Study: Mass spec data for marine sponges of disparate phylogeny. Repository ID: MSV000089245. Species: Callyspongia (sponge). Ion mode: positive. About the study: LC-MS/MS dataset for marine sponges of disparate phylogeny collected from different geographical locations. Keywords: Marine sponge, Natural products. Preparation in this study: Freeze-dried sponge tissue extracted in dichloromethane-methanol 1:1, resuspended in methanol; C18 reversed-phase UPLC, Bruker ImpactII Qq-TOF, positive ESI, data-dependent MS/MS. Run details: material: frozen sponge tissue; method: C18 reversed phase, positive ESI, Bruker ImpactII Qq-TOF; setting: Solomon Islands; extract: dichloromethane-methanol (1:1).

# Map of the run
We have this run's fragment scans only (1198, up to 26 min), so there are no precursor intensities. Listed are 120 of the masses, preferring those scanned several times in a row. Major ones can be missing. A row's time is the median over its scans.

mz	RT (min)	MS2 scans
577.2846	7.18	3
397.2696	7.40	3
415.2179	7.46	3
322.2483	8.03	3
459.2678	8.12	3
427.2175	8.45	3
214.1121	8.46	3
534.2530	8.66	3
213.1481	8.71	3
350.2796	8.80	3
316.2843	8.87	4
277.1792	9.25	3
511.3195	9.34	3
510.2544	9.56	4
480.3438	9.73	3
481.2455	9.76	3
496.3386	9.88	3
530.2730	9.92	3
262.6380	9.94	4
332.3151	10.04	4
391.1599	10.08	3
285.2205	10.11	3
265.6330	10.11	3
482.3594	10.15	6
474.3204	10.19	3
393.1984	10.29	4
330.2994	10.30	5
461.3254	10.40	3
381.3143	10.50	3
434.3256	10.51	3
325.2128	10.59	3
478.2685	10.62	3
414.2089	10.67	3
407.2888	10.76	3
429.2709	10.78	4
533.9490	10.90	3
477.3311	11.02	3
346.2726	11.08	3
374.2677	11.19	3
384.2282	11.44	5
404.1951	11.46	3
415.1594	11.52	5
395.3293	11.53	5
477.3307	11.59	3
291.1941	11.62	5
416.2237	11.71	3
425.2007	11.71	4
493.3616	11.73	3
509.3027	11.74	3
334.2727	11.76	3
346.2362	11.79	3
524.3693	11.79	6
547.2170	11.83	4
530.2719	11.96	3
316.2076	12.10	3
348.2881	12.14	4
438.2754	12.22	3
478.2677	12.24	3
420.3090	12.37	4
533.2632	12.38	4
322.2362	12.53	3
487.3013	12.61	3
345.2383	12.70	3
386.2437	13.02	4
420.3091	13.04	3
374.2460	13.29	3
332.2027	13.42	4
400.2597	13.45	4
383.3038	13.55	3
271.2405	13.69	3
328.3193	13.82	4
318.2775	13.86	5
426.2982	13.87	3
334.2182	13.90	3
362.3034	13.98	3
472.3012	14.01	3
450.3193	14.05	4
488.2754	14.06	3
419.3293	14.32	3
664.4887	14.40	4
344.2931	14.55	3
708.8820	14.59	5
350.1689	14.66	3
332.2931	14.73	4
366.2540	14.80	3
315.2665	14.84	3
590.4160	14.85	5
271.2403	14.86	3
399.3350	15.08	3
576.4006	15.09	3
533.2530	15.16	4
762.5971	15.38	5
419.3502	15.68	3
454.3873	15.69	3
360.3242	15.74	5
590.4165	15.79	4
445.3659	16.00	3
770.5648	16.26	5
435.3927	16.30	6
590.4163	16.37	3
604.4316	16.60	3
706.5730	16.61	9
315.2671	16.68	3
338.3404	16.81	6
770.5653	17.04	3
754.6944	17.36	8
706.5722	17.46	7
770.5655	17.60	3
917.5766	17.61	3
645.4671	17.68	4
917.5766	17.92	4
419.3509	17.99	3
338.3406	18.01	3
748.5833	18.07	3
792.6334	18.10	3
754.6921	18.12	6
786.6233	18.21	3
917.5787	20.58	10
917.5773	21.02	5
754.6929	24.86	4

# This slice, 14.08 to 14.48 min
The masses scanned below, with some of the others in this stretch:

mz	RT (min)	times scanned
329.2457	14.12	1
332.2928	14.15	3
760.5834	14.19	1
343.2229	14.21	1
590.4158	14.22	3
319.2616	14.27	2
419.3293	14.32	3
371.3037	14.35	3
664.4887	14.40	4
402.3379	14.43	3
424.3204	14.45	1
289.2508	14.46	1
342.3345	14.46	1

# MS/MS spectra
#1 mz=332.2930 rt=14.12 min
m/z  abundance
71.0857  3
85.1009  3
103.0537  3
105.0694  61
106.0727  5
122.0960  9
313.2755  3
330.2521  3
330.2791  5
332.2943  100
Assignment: Ion C22H38NO+, likely [M+H]+ of C22H37NO; structure open. Estimated probability 0.94. Class: Fatty Acyls.
Fragment ions: 71.0857 C5H11+; 85.1009 C6H13+; 103.0537 C8H7+; 105.0694 C8H9+; 122.0960 C8H12N+; 332.2943 C22H38NO+ precursor

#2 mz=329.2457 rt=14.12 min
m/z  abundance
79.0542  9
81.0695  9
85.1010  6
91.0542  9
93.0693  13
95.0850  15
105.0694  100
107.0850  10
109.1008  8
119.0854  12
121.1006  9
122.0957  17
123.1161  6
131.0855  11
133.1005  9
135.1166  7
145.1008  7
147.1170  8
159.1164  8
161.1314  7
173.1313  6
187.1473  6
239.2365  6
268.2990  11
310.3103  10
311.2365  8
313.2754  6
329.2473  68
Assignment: Ion formula C22H33O2+; adduct and structure open. Estimated probability 1.00. Class: Fatty Acyls.
Fragment ions: 79.0542 C6H7+; 81.0695 C6H9+; 85.1010 C6H13+; 91.0542 C7H7+; 93.0693 C7H9+; 95.0850 C7H11+; 105.0694 C8H9+; 107.0850 C8H11+; 109.1008 C8H13+; 119.0854 C9H11+; 121.1006 C9H13+; 123.1161 C9H15+; 131.0855 C10H11+; 133.1005 C10H13+; 135.1166 C10H15+; 145.1008 C11H13+; 147.1170 C11H15+; 159.1164 C12H15+; 161.1314 C12H17+; 173.1313 C13H17+; 187.1473 C14H19+; 311.2365 C22H31O+ (loss of H2O); 329.2473 C22H33O2+ precursor

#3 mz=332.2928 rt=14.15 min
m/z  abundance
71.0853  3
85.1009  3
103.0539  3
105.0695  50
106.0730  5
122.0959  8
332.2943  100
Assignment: Ion C22H38NO+, likely [M+H]+ of C22H37NO; structure open. Estimated probability 0.96. Class: Fatty Acyls.
Fragment ions: 71.0853 C5H11+; 85.1009 C6H13+; 103.0539 C8H7+; 105.0695 C8H9+; 122.0959 C8H12N+; 332.2943 C22H38NO+ precursor

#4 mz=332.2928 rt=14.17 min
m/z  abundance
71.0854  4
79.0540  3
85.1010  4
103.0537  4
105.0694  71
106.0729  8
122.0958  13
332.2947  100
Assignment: Ion C22H38NO+, likely [M+H]+ of C22H37NO; structure open. Estimated probability 0.96. Class: Fatty Acyls.
Fragment ions: 71.0854 C5H11+; 79.0540 C6H7+; 85.1010 C6H13+; 103.0537 C8H7+; 105.0694 C8H9+; 122.0958 C8H12N+; 332.2947 C22H38NO+ precursor

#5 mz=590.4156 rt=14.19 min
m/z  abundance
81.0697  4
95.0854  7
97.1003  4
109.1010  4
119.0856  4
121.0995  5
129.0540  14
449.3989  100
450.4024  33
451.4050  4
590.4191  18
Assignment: Ion formula C31H61NO7P+; adduct and structure open. Estimated probability 0.95. Class: Glycerophospholipids.
Fragment ions: 81.0697 C6H9+; 95.0854 C7H11+; 97.1003 C7H13+; 109.1010 C8H13+; 119.0856 C9H11+; 129.0540 C6H9O3+; 449.3989 C29H53O3+; 590.4191 C31H61NO7P+ precursor

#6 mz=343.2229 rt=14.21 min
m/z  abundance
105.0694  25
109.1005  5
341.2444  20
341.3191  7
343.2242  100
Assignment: Ion C20H32NaO3+, likely [M+Na]+ of C20H32O3; structure open. Estimated probability 0.87.
Fragment ions: 105.0694 C8H9+; 109.1005 C8H13+; 343.2242 C20H32NaO3+ precursor

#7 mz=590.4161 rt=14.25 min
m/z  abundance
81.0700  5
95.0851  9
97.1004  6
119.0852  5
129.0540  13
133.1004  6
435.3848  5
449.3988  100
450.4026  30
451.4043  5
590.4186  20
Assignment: Ion formula C31H61NO7P+; adduct and structure open. Estimated probability 0.95. Class: Glycerophospholipids.
Fragment ions: 81.0700 C6H9+; 95.0851 C7H11+; 97.1004 C7H13+; 119.0852 C9H11+; 129.0540 C6H9O3+; 133.1004 C10H13+; 449.3988 C29H53O3+; 590.4186 C31H61NO7P+ precursor

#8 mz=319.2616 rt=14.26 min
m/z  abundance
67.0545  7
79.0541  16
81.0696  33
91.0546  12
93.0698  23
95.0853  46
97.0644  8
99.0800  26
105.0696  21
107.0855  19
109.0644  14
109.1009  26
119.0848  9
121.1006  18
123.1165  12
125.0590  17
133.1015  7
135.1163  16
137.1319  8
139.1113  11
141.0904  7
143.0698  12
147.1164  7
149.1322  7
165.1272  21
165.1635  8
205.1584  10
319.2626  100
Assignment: Ion formula C21H35O2+; adduct and structure open. Estimated probability 0.99.
Fragment ions: 67.0545 C5H7+; 79.0541 C6H7+; 81.0696 C6H9+; 91.0546 C7H7+; 93.0698 C7H9+; 95.0853 C7H11+; 97.0644 C6H9O+; 99.0800 C6H11O+; 105.0696 C8H9+; 107.0855 C8H11+; 109.0644 C7H9O+; 109.1009 C8H13+; 119.0848 C9H11+; 121.1006 C9H13+; 123.1165 C9H15+; 125.0590 C7H9O2+; 133.1015 C10H13+; 135.1163 C10H15+; 137.1319 C10H17+; 139.1113 C9H15O+; 141.0904 C8H13O2+; 147.1164 C11H15+; 149.1322 C11H17+; 165.1272 C11H17O+; 165.1635 C12H21+; 205.1584 C14H21O+; 319.2626 C21H35O2+ precursor

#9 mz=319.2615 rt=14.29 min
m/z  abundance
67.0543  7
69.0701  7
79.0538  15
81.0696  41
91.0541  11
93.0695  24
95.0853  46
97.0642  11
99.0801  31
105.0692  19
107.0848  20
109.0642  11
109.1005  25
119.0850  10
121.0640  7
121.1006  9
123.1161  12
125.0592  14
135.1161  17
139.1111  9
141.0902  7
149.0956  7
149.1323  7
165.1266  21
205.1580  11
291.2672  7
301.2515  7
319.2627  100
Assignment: Ion formula C21H35O2+; adduct and structure open. Estimated probability 0.99.
Fragment ions: 67.0543 C5H7+; 69.0701 C5H9+; 79.0538 C6H7+; 81.0696 C6H9+; 91.0541 C7H7+; 93.0695 C7H9+; 95.0853 C7H11+; 97.0642 C6H9O+; 99.0801 C6H11O+; 105.0692 C8H9+; 107.0848 C8H11+; 109.0642 C7H9O+; 109.1005 C8H13+; 119.0850 C9H11+; 121.0640 C8H9O+; 121.1006 C9H13+; 123.1161 C9H15+; 125.0592 C7H9O2+; 135.1161 C10H15+; 139.1111 C9H15O+; 141.0902 C8H13O2+; 149.0956 C10H13O+; 149.1323 C11H17+; 165.1266 C11H17O+; 205.1580 C14H21O+; 291.2672 C20H35O+ (loss of CO); 301.2515 C21H33O+ (loss of H2O); 319.2627 C21H35O2+ precursor

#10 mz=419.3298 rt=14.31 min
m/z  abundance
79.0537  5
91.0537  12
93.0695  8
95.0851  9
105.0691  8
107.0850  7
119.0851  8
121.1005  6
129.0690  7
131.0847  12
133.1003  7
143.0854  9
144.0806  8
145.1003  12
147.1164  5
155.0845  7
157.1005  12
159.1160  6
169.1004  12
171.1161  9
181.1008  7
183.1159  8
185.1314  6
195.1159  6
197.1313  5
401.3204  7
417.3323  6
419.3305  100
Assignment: Ion formula probably C30H43O+. Estimated probability 0.53.
Fragment ions: 79.0537 C6H7+; 91.0537 C7H7+; 93.0695 C7H9+; 95.0851 C7H11+; 105.0691 C8H9+; 107.0850 C8H11+; 119.0851 C9H11+; 121.1005 C9H13+; 129.0690 C10H9+; 131.0847 C10H11+; 133.1003 C10H13+; 143.0854 C11H11+; 145.1003 C11H13+; 147.1164 C11H15+; 155.0845 C12H11+; 157.1005 C12H13+; 159.1160 C12H15+; 169.1004 C13H13+; 171.1161 C13H15+; 181.1008 C14H13+; 183.1159 C14H15+; 185.1314 C14H17+; 195.1159 C15H15+; 197.1313 C15H17+; 401.3204 C30H41+ (loss of H2O); 419.3305 C30H43O+ precursor

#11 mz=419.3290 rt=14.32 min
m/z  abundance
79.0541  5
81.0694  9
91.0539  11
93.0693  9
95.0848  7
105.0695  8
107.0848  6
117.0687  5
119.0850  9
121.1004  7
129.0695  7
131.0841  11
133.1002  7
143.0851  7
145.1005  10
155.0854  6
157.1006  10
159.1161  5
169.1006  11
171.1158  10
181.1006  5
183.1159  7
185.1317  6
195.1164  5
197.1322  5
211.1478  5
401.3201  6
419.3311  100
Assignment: Ion formula probably C30H43O+. Estimated probability 0.53.
Fragment ions: 79.0541 C6H7+; 81.0694 C6H9+; 91.0539 C7H7+; 93.0693 C7H9+; 95.0848 C7H11+; 105.0695 C8H9+; 107.0848 C8H11+; 117.0687 C9H9+; 119.0850 C9H11+; 121.1004 C9H13+; 129.0695 C10H9+; 131.0841 C10H11+; 133.1002 C10H13+; 143.0851 C11H11+; 145.1005 C11H13+; 155.0854 C12H11+; 157.1006 C12H13+; 159.1161 C12H15+; 169.1006 C13H13+; 171.1158 C13H15+; 181.1006 C14H13+; 183.1159 C14H15+; 185.1317 C14H17+; 195.1164 C15H15+; 197.1322 C15H17+; 211.1478 C16H19+; 401.3201 C30H41+ (loss of H2O); 419.3311 C30H43O+ precursor

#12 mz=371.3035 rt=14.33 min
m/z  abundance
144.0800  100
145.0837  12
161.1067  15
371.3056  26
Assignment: C24H38N2O, seen as [M+H]+. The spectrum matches tryptamine-C14:0, CCCCCCCCCCCCCC(=O)NCCc1c[nH]c2ccccc12 (MSI level 2). Branching and double-bond position are not determined by this spectrum.
Fragment ions: 144.0800 C10H10N+; 161.1067 C10H13N2+; 371.3056 C24H39N2O+ precursor

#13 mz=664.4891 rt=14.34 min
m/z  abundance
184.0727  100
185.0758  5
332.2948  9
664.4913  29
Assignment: PC 27:0, C35H70NO8P, [M+H]+; phosphatidylcholine by its class-specific fragments.
Fragment ions: 184.0727 C5H15NO4P+; 332.2948 C22H38NO+; 664.4913 C35H71NO8P+ precursor

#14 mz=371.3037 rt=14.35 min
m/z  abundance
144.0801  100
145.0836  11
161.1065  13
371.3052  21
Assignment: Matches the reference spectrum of tryptamine-C14:0. Formula C24H38N2O, ion [M+H]+, structure CCCCCCCCCCCCCC(=O)NCCc1c[nH]c2ccccc12. Chain isomers are possible.
Fragment ions: 144.0801 C10H10N+; 161.1065 C10H13N2+; 371.3052 C24H39N2O+ precursor

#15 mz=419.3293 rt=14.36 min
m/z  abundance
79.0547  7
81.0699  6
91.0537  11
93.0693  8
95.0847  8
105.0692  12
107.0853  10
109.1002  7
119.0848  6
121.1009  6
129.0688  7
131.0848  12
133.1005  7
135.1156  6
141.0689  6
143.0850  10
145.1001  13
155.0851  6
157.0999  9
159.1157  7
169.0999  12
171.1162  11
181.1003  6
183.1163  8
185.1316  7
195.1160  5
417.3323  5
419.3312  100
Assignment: Ion formula probably C30H43O+. Estimated probability 0.53.
Fragment ions: 79.0547 C6H7+; 81.0699 C6H9+; 91.0537 C7H7+; 93.0693 C7H9+; 95.0847 C7H11+; 105.0692 C8H9+; 107.0853 C8H11+; 109.1002 C8H13+; 119.0848 C9H11+; 121.1009 C9H13+; 129.0688 C10H9+; 131.0848 C10H11+; 133.1005 C10H13+; 135.1156 C10H15+; 141.0689 C11H9+; 143.0850 C11H11+; 145.1001 C11H13+; 155.0851 C12H11+; 157.0999 C12H13+; 159.1157 C12H15+; 169.0999 C13H13+; 171.1162 C13H15+; 181.1003 C14H13+; 183.1163 C14H15+; 185.1316 C14H17+; 195.1160 C15H15+; 419.3312 C30H43O+ precursor

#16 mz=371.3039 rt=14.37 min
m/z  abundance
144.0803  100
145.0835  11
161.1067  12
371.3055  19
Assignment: tryptamine-C14:0, C24H38N2O, [M+H]+, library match (level 2). SMILES CCCCCCCCCCCCCC(=O)NCCc1c[nH]c2ccccc12 Chain isomers are possible.
Fragment ions: 144.0803 C10H10N+; 161.1067 C10H13N2+; 371.3055 C24H39N2O+ precursor

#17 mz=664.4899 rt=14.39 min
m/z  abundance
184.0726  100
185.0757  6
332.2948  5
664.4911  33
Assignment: Level 3: PC 27:0 | C35H70NO8P | [M+H]+.
Fragment ions: 184.0726 C5H15NO4P+; 332.2948 C22H38NO+; 664.4911 C35H71NO8P+ precursor

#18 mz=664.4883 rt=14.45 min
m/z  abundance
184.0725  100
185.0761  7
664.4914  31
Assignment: Level 3: PC 27:0 | C35H70NO8P | [M+H]+. Sum composition; the individual chains are not resolved.
Fragment ions: 184.0725 C5H15NO4P+; 664.4914 C35H71NO8P+ precursor

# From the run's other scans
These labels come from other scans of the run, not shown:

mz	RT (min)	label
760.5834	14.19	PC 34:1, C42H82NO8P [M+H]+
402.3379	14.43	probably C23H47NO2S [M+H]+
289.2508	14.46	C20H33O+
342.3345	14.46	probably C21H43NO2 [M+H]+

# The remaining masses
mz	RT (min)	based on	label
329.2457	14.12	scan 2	C22H33O2+
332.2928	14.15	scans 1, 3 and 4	probably C22H37NO [M+H]+
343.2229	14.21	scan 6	probably C20H32O3 [M+Na]+
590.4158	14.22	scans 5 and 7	C31H61NO7P+
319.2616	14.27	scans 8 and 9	C21H35O2+
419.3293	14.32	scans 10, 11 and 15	tentatively C30H43O+
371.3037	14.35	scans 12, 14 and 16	putatively tryptamine-C14:0 or an isomer, C24H38N2O [M+H]+
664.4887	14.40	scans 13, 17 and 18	PC 27:0, C35H70NO8P [M+H]+
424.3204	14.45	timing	probably [M+Na]+ of the molecule that gives 402.3379 (C23H47NO2S)

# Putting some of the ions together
- At 14.43 min, 2 masses probably come from one molecule, C23H47NO2S: 402.3379 [M+H]+ and 424.3204 [M+Na]+.